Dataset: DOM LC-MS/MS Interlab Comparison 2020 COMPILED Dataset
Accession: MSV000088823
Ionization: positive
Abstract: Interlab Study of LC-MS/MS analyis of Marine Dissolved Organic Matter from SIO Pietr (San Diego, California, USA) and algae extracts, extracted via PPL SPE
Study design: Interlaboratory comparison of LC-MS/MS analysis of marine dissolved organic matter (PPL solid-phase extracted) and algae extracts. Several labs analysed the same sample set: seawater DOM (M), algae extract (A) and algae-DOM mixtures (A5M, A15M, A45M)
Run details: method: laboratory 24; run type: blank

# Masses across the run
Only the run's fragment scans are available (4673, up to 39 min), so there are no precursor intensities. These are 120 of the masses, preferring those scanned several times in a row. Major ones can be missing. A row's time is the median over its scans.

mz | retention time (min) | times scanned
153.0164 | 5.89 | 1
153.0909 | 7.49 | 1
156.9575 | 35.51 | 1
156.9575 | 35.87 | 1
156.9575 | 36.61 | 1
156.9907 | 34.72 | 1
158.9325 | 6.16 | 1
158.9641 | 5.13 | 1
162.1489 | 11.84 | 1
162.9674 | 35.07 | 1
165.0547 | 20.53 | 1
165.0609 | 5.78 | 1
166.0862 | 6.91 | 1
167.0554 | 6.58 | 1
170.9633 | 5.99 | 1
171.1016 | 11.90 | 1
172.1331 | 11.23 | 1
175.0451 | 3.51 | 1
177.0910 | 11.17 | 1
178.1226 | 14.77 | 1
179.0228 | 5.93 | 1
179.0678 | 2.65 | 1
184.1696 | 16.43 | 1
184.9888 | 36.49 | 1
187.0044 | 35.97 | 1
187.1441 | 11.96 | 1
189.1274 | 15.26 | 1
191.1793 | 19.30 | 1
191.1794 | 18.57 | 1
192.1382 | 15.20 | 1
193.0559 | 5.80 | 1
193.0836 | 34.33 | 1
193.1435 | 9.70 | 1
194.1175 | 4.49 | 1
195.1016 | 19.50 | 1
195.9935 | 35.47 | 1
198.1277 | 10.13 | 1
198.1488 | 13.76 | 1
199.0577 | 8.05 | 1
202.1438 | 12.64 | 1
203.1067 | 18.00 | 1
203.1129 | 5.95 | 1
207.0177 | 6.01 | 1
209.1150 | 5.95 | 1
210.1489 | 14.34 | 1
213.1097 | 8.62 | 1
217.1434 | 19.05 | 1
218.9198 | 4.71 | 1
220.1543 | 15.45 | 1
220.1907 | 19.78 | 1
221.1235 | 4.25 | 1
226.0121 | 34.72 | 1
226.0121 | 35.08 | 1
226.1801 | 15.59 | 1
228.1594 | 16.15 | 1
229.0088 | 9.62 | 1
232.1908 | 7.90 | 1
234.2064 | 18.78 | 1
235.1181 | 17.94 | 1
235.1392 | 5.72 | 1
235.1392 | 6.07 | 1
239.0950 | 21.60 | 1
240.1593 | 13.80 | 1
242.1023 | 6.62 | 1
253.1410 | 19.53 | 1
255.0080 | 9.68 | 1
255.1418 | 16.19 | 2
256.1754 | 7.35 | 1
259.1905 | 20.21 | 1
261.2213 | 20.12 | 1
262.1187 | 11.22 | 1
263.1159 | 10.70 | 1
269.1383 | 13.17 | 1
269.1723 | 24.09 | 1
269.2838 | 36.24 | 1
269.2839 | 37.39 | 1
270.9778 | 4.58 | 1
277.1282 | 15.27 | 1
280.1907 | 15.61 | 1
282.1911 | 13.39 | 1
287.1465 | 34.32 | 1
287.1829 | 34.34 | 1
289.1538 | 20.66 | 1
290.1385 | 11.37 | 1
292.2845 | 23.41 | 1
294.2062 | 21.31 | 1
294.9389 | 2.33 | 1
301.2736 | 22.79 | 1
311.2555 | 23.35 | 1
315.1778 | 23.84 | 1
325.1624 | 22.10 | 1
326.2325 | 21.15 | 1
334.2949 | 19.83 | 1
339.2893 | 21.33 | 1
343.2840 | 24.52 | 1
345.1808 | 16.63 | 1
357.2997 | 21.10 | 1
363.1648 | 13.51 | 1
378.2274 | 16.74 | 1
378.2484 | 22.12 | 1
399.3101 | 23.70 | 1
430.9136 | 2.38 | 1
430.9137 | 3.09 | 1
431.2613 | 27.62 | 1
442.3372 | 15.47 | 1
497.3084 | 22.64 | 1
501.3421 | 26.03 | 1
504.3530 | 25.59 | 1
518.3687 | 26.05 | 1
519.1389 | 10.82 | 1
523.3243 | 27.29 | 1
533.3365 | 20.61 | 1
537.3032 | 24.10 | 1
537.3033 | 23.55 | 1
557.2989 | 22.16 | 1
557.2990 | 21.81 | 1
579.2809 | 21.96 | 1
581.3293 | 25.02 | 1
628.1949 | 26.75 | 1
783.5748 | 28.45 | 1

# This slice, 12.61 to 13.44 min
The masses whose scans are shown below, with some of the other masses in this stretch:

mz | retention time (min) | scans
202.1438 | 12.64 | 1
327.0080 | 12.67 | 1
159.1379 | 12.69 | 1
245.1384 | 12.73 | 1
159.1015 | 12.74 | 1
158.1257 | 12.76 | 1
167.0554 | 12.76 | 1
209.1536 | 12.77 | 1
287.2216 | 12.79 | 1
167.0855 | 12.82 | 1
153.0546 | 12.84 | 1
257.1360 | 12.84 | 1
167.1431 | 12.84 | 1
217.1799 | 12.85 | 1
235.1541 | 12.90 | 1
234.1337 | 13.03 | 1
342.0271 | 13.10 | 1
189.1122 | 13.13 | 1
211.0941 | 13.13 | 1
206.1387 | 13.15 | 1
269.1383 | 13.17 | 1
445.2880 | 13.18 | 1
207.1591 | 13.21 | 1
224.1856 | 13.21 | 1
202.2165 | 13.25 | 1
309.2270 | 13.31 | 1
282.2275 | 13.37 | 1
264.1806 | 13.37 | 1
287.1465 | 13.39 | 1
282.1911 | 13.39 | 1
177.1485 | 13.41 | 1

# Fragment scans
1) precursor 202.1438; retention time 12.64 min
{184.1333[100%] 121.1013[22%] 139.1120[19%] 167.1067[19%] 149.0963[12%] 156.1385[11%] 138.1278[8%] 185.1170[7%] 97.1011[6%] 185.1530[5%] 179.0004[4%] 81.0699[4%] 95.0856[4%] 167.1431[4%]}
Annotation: Tentatively 10-amino-10-oxodecanoic acid, NC(=O)CCCCCCCCC(=O)O (C10H19NO3, [M+H]+). Class: Fatty Acyls.
Annotated peaks: 185.1170 C10H17O3+ (NH3 lost); 184.1333 C10H18NO2+ (H2O lost); 167.1067 C10H15O2+ (H2O + NH3 lost); 156.1385 C9H18NO+ (CH2O2 lost); 149.0963 C10H13O+ (2 H2O + NH3 lost); 139.1120 C9H15O+ (CH5NO2 lost); 138.1278 C9H16N+ (CH2O2 + H2O lost); 121.1013 C9H13+; 97.1011 C7H13+ (C3H7NO3 lost); 95.0856 C7H11+ (C3H9NO3 lost); 81.0699 C6H9+ (C4H11NO3 lost)
Possible structures for C10H19NO3 [M+H]+ (probability): 10-amino-10-oxodecanoic acid, NC(=O)CCCCCCCCC(=O)O 0.60; 8-amino-3,6-dimethyl-8-oxooctanoic acid, CC(CCC(C)CC(=O)O)CC(N)=O 0.08; none of these 0.32

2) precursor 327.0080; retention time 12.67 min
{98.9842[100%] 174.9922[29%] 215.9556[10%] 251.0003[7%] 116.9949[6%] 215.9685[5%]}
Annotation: Ion formula probably C9H19Cl3O4P+. Class: Organic phosphoric acids and derivatives.

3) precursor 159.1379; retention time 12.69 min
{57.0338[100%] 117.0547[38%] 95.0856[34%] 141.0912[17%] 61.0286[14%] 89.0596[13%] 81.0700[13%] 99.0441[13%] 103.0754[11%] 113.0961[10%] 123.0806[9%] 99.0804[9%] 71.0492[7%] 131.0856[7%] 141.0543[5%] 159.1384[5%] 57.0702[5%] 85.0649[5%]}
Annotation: Ion C9H19O2+, likely [M+H]+ of C9H18O2; structure open.
Annotated peaks: 159.1384 C9H19O2+ precursor; 113.0961 C7H13O+ (C2H6O lost); 103.0754 C5H11O2+ (C4H8 lost); 99.0804 C6H11O+ (C3H8O lost); 95.0856 C7H11+; 85.0649 C5H9O+ (C4H10O lost); 81.0700 C6H9+; 71.0492 C4H7O+ (C5H12O lost); 61.0286 C2H5O2+ (C7H14 lost); 57.0702 C4H9+ (C5H10O2 lost); 57.0338 C3H5O+ (C6H14O lost)
Possible structures for C9H18O2 [M+H]+ (probability): 7-methyloctanoic acid, CC(C)CCCCCC(=O)O 0.03; Perlargonic acid, CCCCCCCCC(=O)O 0.03; 6-methyloctanoic acid, CCC(C)CCCCC(=O)O 0.03; 4-Methyl-octanoic Acid, CCCCC(C)CCC(=O)O 0.03; none of these 0.88

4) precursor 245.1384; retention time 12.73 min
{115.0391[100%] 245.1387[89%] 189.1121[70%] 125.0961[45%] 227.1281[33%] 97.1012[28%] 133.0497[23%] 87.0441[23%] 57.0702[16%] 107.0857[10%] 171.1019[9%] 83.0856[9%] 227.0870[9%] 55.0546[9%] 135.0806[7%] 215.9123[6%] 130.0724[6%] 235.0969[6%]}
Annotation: Ion formula probably C12H21O5+.
Annotated peaks: 245.1387 C12H21O5+ precursor; 227.1281 C12H19O4+ (H2O lost); 189.1121 C9H17O4+ (C3H4O lost); 171.1019 C9H15O3+ (C3H6O2 lost); 135.0806 C9H11O+; 133.0497 C5H9O4+ (C7H12O lost); 125.0961 C8H13O+ (C4H8O4 lost); 115.0391 C5H7O3+ (C7H14O2 lost); 107.0857 C8H11+ (C4H10O5 lost); 97.1012 C7H13+ (C5H8O5 lost); 87.0441 C4H7O2+ (C8H14O3 lost); 83.0856 C6H11+ (C6H10O5 lost); 57.0702 C4H9+ (C8H12O5 lost); 55.0546 C4H7+ (C8H14O5 lost)

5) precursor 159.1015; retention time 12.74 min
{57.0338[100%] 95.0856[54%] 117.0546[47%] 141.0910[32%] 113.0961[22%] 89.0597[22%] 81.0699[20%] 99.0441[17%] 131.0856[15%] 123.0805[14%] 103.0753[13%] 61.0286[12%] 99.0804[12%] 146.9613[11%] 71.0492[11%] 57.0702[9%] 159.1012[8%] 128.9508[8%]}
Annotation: Ion C8H15O3+, likely [M+H]+ of C8H14O3; structure open.
Annotated peaks: 159.1012 C8H15O3+ precursor; 141.0910 C8H13O2+ (H2O lost); 123.0805 C8H11O+ (2 H2O lost); 117.0546 C5H9O3+ (C3H6 lost); 113.0961 C7H13O+ (CH2O2 lost); 103.0753 C5H11O2+ (C3H4O lost); 99.0804 C6H11O+ (C2H4O2 lost); 99.0441 C5H7O2+ (C3H8O lost); 95.0856 C7H11+ (CH2O2 + H2O lost); 89.0597 C4H9O2+ (C4H6O lost); 81.0699 C6H9+ (C2H6O3 lost); 71.0492 C4H7O+ (C4H8O2 lost); 61.0286 C2H5O2+ (C6H10O lost); 57.0702 C4H9+ (C4H6O3 lost); 57.0338 C3H5O+ (C5H10O2 lost)

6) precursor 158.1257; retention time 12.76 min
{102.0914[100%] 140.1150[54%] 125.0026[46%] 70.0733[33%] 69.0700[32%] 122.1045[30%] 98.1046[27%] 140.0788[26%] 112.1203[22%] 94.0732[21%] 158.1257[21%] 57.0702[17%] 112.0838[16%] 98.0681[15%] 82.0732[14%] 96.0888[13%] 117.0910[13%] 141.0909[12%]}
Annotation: Composition C9H17O2+; not identified further. The selected precursor is its M+1 isotope peak.

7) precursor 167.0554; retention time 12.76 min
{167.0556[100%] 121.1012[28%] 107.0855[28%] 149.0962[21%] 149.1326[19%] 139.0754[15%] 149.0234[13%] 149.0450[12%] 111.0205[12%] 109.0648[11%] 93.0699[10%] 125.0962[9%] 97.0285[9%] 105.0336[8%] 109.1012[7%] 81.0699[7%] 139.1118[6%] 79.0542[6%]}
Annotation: Mass differences fit H2O to 149.0450. Low-mass fragments fit 149.0450 C5H9O5+. No formula scored well. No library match.

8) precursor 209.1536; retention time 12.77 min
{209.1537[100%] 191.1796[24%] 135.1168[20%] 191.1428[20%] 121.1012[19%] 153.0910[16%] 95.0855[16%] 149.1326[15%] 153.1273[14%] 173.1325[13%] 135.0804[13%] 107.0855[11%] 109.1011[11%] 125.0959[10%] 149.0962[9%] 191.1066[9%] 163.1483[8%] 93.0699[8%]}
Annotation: Composition C13H21O2+; not identified further.
Annotated peaks: 209.1537 C13H21O2+ precursor; 191.1428 C13H19O+ (H2O lost); 173.1325 C13H17+ (2 H2O lost); 163.1483 C12H19+ (CH2O2 lost); 153.1273 C10H17O+ (C3H4O lost); 153.0910 C9H13O2+ (C4H8 lost); 149.1326 C11H17+ (C2H4O2 lost); 149.0962 C10H13O+ (C3H8O lost); 135.1168 C10H15+ (C3H6O2 lost); 135.0804 C9H11O+ (C4H10O lost); 125.0959 C8H13O+ (C5H8O lost); 121.1012 C9H13+ (C4H8O2 lost); 109.1011 C8H13+ (C5H8O2 lost); 107.0855 C8H11+ (C5H10O2 lost); 95.0855 C7H11+ (C6H10O2 lost); 93.0699 C7H9+ (C6H12O2 lost)

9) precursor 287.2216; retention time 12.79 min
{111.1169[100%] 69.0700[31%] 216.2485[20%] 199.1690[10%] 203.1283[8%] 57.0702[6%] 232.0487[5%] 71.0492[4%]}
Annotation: [M+H]+ of C16H30O4; probably 2,2,4-Trimethyl-1,3-pentadienol diisobutyrate, CC(C)C(=O)OCC(C)(C)C(OC(=O)C(C)C)C(C)C or a near isomer. Class: Carboxylic acids and derivatives.
Annotated peaks: 203.1283 C10H19O4+ (C6H12 lost); 199.1690 C12H23O2+ (C4H8O2 lost); 111.1169 C8H15+ (C8H16O4 lost); 71.0492 C4H7O+; 69.0700 C5H9+; 57.0702 C4H9+
Possible structures for C16H30O4 [M+H]+ (probability): 2,2,4-Trimethyl-1,3-pentadienol diisobutyrate, CC(C)C(=O)OCC(C)(C)C(OC(=O)C(C)C)C(C)C 0.45; none of these 0.55

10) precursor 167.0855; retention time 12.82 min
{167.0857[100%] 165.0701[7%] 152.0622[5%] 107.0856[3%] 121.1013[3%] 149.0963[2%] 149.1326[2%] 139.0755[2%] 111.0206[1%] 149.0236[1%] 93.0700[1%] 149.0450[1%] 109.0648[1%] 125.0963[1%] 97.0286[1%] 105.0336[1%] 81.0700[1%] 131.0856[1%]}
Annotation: Ion formula probably C13H11+.

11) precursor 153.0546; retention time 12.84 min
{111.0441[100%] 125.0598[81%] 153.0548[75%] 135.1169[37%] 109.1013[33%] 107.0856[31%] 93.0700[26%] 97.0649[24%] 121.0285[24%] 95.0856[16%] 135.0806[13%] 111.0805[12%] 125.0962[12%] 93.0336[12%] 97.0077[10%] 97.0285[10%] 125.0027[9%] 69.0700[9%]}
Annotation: Ion C8H9O3+, likely [M+H]+ of C8H8O3; structure open.
Annotated peaks: 153.0548 C8H9O3+ precursor; 125.0598 C7H9O2+ (CO lost); 121.0285 C7H5O2+ (CH4O lost); 111.0441 C6H7O2+ (C2H2O lost); 97.0649 C6H9O+ (C2O2 lost); 97.0285 C5H5O2+ (C3H4O lost); 93.0336 C6H5O+ (C2H4O2 lost); 69.0700 C5H9+ (C3O3 lost)

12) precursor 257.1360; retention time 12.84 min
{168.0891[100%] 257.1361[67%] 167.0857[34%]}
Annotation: Ion formula probably C11H22NaO5+. Another ion of the same compound would help confirm this. Some main peaks are unassigned, so the spectrum may be mixed.

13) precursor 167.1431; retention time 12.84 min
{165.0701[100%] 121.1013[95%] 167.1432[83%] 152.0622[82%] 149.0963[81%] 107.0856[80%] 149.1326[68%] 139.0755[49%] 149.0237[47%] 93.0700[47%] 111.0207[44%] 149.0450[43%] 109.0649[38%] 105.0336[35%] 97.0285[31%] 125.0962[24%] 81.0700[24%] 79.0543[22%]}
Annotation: Composition C11H19O+; not identified further.

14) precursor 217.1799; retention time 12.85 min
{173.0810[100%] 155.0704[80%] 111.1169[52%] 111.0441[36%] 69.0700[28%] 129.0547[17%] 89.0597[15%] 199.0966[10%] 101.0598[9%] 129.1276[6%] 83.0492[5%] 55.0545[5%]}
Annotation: Ion C12H25O3+, likely [M+H]+ of C12H24O3; structure open.

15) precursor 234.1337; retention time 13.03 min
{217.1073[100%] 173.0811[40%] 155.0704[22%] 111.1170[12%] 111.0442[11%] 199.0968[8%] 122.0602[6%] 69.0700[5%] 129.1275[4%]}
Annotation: Composition C10H20NO5+; not identified further.
Annotated peaks: 217.1073 C10H17O5+ (NH3 lost); 199.0968 C10H15O4+ (H2O + NH3 lost); 173.0811 C8H13O4+ (C2H7NO lost); 155.0704 C8H11O3+; 129.1275 C8H17O+ (C2H3NO4 lost); 111.1170 C8H15+ (C2H5NO5 lost); 111.0442 C6H7O2+; 69.0700 C5H9+ (C5H11NO5 lost)

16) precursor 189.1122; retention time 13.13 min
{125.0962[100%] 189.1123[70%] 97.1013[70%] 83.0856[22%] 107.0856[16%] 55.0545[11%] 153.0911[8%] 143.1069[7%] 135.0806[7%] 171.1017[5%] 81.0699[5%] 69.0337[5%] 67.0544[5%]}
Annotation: Composition C9H17O4+; not identified further. Class: Fatty Acyls.
Annotated peaks: 189.1123 C9H17O4+ precursor; 171.1017 C9H15O3+ (H2O lost); 153.0911 C9H13O2+ (2 H2O lost); 143.1069 C8H15O2+ (CH2O2 lost); 135.0806 C9H11O+ (3 H2O lost); 125.0962 C8H13O+ (CH2O2 + H2O lost); 107.0856 C8H11+; 97.1013 C7H13+ (C2H4O4 lost); 83.0856 C6H11+ (C3H6O4 lost); 81.0699 C6H9+ (C3H8O4 lost); 69.0337 C4H5O+ (C5H12O3 lost); 67.0544 C5H7+ (C4H10O4 lost); 55.0545 C4H7+ (C5H10O4 lost)

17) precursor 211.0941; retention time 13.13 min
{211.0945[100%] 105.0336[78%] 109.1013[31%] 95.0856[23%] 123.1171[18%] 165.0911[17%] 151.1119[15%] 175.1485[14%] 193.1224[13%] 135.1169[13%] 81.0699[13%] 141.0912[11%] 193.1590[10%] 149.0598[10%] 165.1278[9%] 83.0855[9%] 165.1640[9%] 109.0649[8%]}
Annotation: Ion C9H16NaO4+, likely [M+Na]+ of C9H16O4; structure open. Class: Fatty Acyls. Another ion of the same compound would help confirm this.
Annotated peaks: 211.0945 C9H16NaO4+ precursor; 141.0912 C8H13O2+ (CH3NaO2 lost); 109.1013 C8H13+ (CH3NaO4 lost); 109.0649 C7H9O+; 105.0336 C7H5O+; 95.0856 C7H11+ (C2H5NaO4 lost); 83.0855 C6H11+ (C3H5NaO4 lost); 81.0699 C6H9+ (C3H7NaO4 lost)

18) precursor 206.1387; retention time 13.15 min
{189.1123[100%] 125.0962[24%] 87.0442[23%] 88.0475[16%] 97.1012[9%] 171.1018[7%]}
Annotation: Elutes with scan 17, and together they fit one molecule, C9H16O4, as [M+Na]+ there and [M+NH4]+ here. [M+NH4]+ of C9H16O4, probably Azelaic acid, O=C(O)CCCCCCCC(=O)O. Class: Fatty Acyls.
Annotated peaks: 189.1123 C9H17O4+ (NH3 lost); 171.1018 C9H15O3+ (H2O + NH3 lost); 125.0962 C8H13O+; 97.1012 C7H13+ (C2H7NO4 lost); 87.0442 C4H7O2+ (*CCCC(=O)O)
Possible structures for C9H16O4 [M+NH4]+ (probability): Azelaic acid, O=C(O)CCCCCCCC(=O)O 0.87; none of these 0.13

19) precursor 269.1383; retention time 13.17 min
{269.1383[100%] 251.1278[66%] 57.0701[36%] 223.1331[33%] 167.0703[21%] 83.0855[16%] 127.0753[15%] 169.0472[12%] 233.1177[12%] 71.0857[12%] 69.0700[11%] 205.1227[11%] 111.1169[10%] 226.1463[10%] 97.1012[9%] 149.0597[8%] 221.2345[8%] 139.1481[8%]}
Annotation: Composition C14H21O5+; not identified further.
Annotated peaks: 269.1383 C14H21O5+ precursor; 251.1278 C14H19O4+ (H2O lost); 233.1177 C14H17O3+ (2 H2O lost); 223.1331 C13H19O3+ (CH2O2 lost); 205.1227 C13H17O2+ (CH2O2 + H2O lost); 167.0703 C9H11O3+ (C5H10O2 lost); 149.0597 C9H9O2+ (C5H12O3 lost); 139.1481 C10H19+ (C4H2O5 lost); 127.0753 C7H11O2+ (C7H10O3 lost); 111.1169 C8H15+ (C6H6O5 lost); 97.1012 C7H13+ (C7H8O5 lost); 83.0855 C6H11+ (C8H10O5 lost); 71.0857 C5H11+ (C9H10O5 lost); 69.0700 C5H9+; 57.0701 C4H9+

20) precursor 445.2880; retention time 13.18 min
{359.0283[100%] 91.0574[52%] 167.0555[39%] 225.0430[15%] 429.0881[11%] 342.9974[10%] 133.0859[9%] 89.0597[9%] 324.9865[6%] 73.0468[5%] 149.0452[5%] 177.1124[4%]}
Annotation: Reads as siloxane background ion.

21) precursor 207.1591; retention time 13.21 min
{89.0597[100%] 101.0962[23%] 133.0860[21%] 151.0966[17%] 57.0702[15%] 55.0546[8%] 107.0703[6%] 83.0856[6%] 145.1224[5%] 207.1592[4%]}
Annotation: Composition C10H23O4+; not identified further. Class: Organooxygen compounds.
Annotated peaks: 207.1592 C10H23O4+ precursor; 151.0966 C6H15O4+ (C4H8 lost); 145.1224 C8H17O2+ (C2H6O2 lost); 133.0860 C6H13O3+ (C4H10O lost); 107.0703 C4H11O3+ (C6H12O lost); 101.0962 C6H13O+ (C4H10O3 lost); 89.0597 C4H9O2+ (C6H14O2 lost); 83.0856 C6H11+; 57.0702 C4H9+ (C6H14O4 lost); 55.0546 C4H7+

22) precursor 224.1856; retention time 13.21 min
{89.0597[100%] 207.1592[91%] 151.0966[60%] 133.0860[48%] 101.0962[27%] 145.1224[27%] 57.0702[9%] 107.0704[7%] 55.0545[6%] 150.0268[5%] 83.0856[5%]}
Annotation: Triethylene glycol monobutyl ether, CCCCOCCOCCOCCO; C10H22O4, [M+NH4]+. No standard was run. Class: Organooxygen compounds.
Annotated peaks: 207.1592 C10H23O4+ (NH3 lost); 151.0966 C6H15O4+ (*OCCOCCOCCO); 145.1224 C8H17O2+ (*CCOCCOCCCC); 107.0704 C4H11O3+ (*OCCOCCO); 101.0962 C6H13O+ (*CCOCCCC); 89.0597 C4H9O2+ (*CCOCCO); 83.0856 C6H11+; 57.0702 C4H9+ (*CCCC); 55.0545 C4H7+
Possible structures for C10H22O4 [M+NH4]+ (probability): Triethylene glycol monobutyl ether, CCCCOCCOCCOCCO 0.99; none of these 0.01

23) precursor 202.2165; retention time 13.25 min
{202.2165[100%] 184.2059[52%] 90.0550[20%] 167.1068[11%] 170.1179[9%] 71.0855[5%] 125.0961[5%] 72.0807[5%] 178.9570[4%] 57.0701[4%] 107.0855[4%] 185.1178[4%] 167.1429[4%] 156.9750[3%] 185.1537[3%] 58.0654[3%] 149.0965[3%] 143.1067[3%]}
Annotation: Ion formula probably C12H28NO+.
Annotated peaks: 202.2165 C12H28NO+ precursor; 184.2059 C12H26N+ (H2O lost); 72.0807 C4H10N+ (C8H18O lost); 71.0855 C5H11+ (C7H17NO lost); 58.0654 C3H8N+ (C9H20O lost); 57.0701 C4H9+ (C8H19NO lost)

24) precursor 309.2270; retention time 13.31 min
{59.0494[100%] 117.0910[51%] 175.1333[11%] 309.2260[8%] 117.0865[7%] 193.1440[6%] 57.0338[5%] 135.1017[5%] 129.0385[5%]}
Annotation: Ion C15H33O6+, likely [M+H]+ of C15H32O6; structure open. Class: Organooxygen compounds.
Annotated peaks: 309.2260 C15H33O6+ precursor; 193.1440 C9H21O4+ (C6H12O2 lost); 175.1333 C9H19O3+ (C6H14O3 lost); 135.1017 C6H15O3+ (C9H18O3 lost); 117.0910 C6H13O2+ (C9H20O4 lost); 59.0494 C3H7O+; 57.0338 C3H5O+

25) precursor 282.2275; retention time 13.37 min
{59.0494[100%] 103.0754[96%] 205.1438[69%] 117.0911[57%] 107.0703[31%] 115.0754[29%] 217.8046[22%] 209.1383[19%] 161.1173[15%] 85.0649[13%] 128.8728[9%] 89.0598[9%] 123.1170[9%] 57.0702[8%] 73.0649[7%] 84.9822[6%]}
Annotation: Low-mass fragments fit 107.0703 C4H11O3+, 73.0649 C4H9O+, 59.0494 C3H7O+, 57.0702 C4H9+. No formula scored well. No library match.

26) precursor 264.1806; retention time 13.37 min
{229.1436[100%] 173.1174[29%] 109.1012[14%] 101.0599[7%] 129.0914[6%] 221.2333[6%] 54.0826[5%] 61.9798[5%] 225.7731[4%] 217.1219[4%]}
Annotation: Tentatively the lipid MG 9:1;O (C12H22O5, [M+NH4]+).
Annotated peaks: 229.1436 C12H21O4+ (H2O + NH3 lost); 173.1174 C9H17O3+ (C3H9NO2 lost); 129.0914 C7H13O2+ (C5H13NO3 lost); 109.1012 C8H13+; 101.0599 C5H9O2+ (C7H17NO3 lost)

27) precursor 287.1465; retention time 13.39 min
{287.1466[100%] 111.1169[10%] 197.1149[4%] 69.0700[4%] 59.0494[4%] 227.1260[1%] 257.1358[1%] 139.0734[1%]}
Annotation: Ion C12H24NaO6+, likely [M+Na]+ of C12H24O6; structure open. Another ion of the same compound would help confirm this.
Annotated peaks: 287.1466 C12H24NaO6+ precursor; 257.1358 C11H22NaO5+ (CH2O lost); 227.1260 C10H20NaO4+ (C2H4O2 lost); 197.1149 C9H18NaO3+ (C3H6O3 lost); 139.0734 C6H12NaO2+ (C6H12O4 lost); 111.1169 C8H15+ (C4H9NaO6 lost); 69.0700 C5H9+; 59.0494 C3H7O+

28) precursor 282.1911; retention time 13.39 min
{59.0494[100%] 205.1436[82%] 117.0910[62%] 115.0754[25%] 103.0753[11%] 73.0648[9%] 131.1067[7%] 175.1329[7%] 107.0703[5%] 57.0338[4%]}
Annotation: Appears at about the same time as scan 27, and together they fit one molecule, C12H24O6, as [M+Na]+ there and [M+NH4]+ here. The ion is then C12H28NO6+.
Annotated peaks: 205.1436 C10H21O4+ (C2H7NO2 lost); 175.1329 C9H19O3+ (C3H9NO3 lost); 131.1067 C7H15O2+ (C5H13NO4 lost); 117.0910 C6H13O2+ (C6H15NO4 lost); 115.0754 C6H11O2+; 107.0703 C4H11O3+ (C8H17NO3 lost); 103.0753 C5H11O2+ (C7H17NO4 lost); 73.0648 C4H9O+; 59.0494 C3H7O+; 57.0338 C3H5O+

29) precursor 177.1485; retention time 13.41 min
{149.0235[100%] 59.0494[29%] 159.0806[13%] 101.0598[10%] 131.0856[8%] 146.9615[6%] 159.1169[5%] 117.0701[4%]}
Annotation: Composition C9H21O3+; not identified further. This scan alone may not settle the call. Some main peaks are unassigned, so the spectrum may be mixed.

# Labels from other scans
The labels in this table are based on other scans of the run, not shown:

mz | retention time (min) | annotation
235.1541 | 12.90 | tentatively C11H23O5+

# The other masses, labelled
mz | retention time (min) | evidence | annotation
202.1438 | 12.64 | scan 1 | tentatively 10-amino-10-oxodecanoic acid, C10H19NO3 [M+H]+
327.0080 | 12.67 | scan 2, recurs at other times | tentatively C9H19Cl3O4P+ (perhaps background, or a peak's tail)
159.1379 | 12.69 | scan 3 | probably C9H18O2 [M+H]+
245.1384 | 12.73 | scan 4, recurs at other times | tentatively C12H21O5+ (perhaps background, or a peak's tail)
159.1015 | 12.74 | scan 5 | probably C8H14O3 [M+H]+
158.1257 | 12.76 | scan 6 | perhaps an isotope peak of C9H17O2+
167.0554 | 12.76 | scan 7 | no label
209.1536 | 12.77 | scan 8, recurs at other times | C13H21O2+ (perhaps background, or a peak's tail)
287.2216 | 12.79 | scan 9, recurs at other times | likely 2,2,4-Trimethyl-1,3-pentadienol diisobutyrate or an isomer, C16H30O4 [M+H]+, usually a lab contaminant (perhaps background, or a peak's tail)
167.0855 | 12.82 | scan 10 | tentatively C13H11+
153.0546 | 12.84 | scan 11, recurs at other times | probably C8H8O3 [M+H]+ (perhaps background, or a peak's tail)
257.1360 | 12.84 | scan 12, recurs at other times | tentatively C11H22NaO5+ (the spectrum may be mixed) (perhaps background, or a peak's tail)
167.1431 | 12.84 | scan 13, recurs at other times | probably C11H19O+ (perhaps background, or a peak's tail)
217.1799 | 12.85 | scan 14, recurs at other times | probably C12H24O3 [M+H]+ (perhaps background, or a peak's tail)
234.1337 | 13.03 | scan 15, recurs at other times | C10H20NO5+ (perhaps background, or a peak's tail)
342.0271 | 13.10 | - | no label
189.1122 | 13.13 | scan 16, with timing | probably [M+H]+ of the molecule that gives 206.1387 (likely Azelaic acid)
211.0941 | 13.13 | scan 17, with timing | probably [M+Na]+ of the molecule that gives 206.1387 (likely Azelaic acid)
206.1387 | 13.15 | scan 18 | likely Azelaic acid, C9H16O4 [M+NH4]+
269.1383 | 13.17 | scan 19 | C14H21O5+
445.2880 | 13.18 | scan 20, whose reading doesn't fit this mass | no label
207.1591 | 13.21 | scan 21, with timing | probably [M+H]+ of the molecule that gives 224.1856 (Triethylene glycol monobutyl ether), usually a lab contaminant
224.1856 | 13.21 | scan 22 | Triethylene glycol monobutyl ether, C10H22O4 [M+NH4]+, usually a lab contaminant
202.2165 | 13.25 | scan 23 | tentatively C12H28NO+
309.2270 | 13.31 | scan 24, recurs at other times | probably C15H32O6 [M+H]+ (perhaps background, or a peak's tail)
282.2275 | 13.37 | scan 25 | no label
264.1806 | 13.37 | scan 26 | tentatively MG 9:1;O, C12H22O5 [M+NH4]+
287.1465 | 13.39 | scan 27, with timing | probably [M+Na]+ of the molecule that gives 282.1911 (C12H24O6)
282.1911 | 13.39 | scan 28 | probably C12H24O6 [M+NH4]+
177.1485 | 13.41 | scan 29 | probably C9H21O3+ (the spectrum may be mixed)

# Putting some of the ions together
- At 13.15 min, 3 masses probably come from one molecule, likely Azelaic acid (C9H16O4): 206.1387 [M+NH4]+, 189.1122 [M+H]+ and 211.0941 [M+Na]+.
- At 13.21 min, 2 masses probably come from one molecule, Triethylene glycol monobutyl ether (C10H22O4), usually a lab contaminant: 224.1856 [M+NH4]+ and 207.1591 [M+H]+.
- At 13.39 min, 2 masses probably come from one molecule, C12H24O6: 282.1911 [M+NH4]+ and 287.1465 [M+Na]+.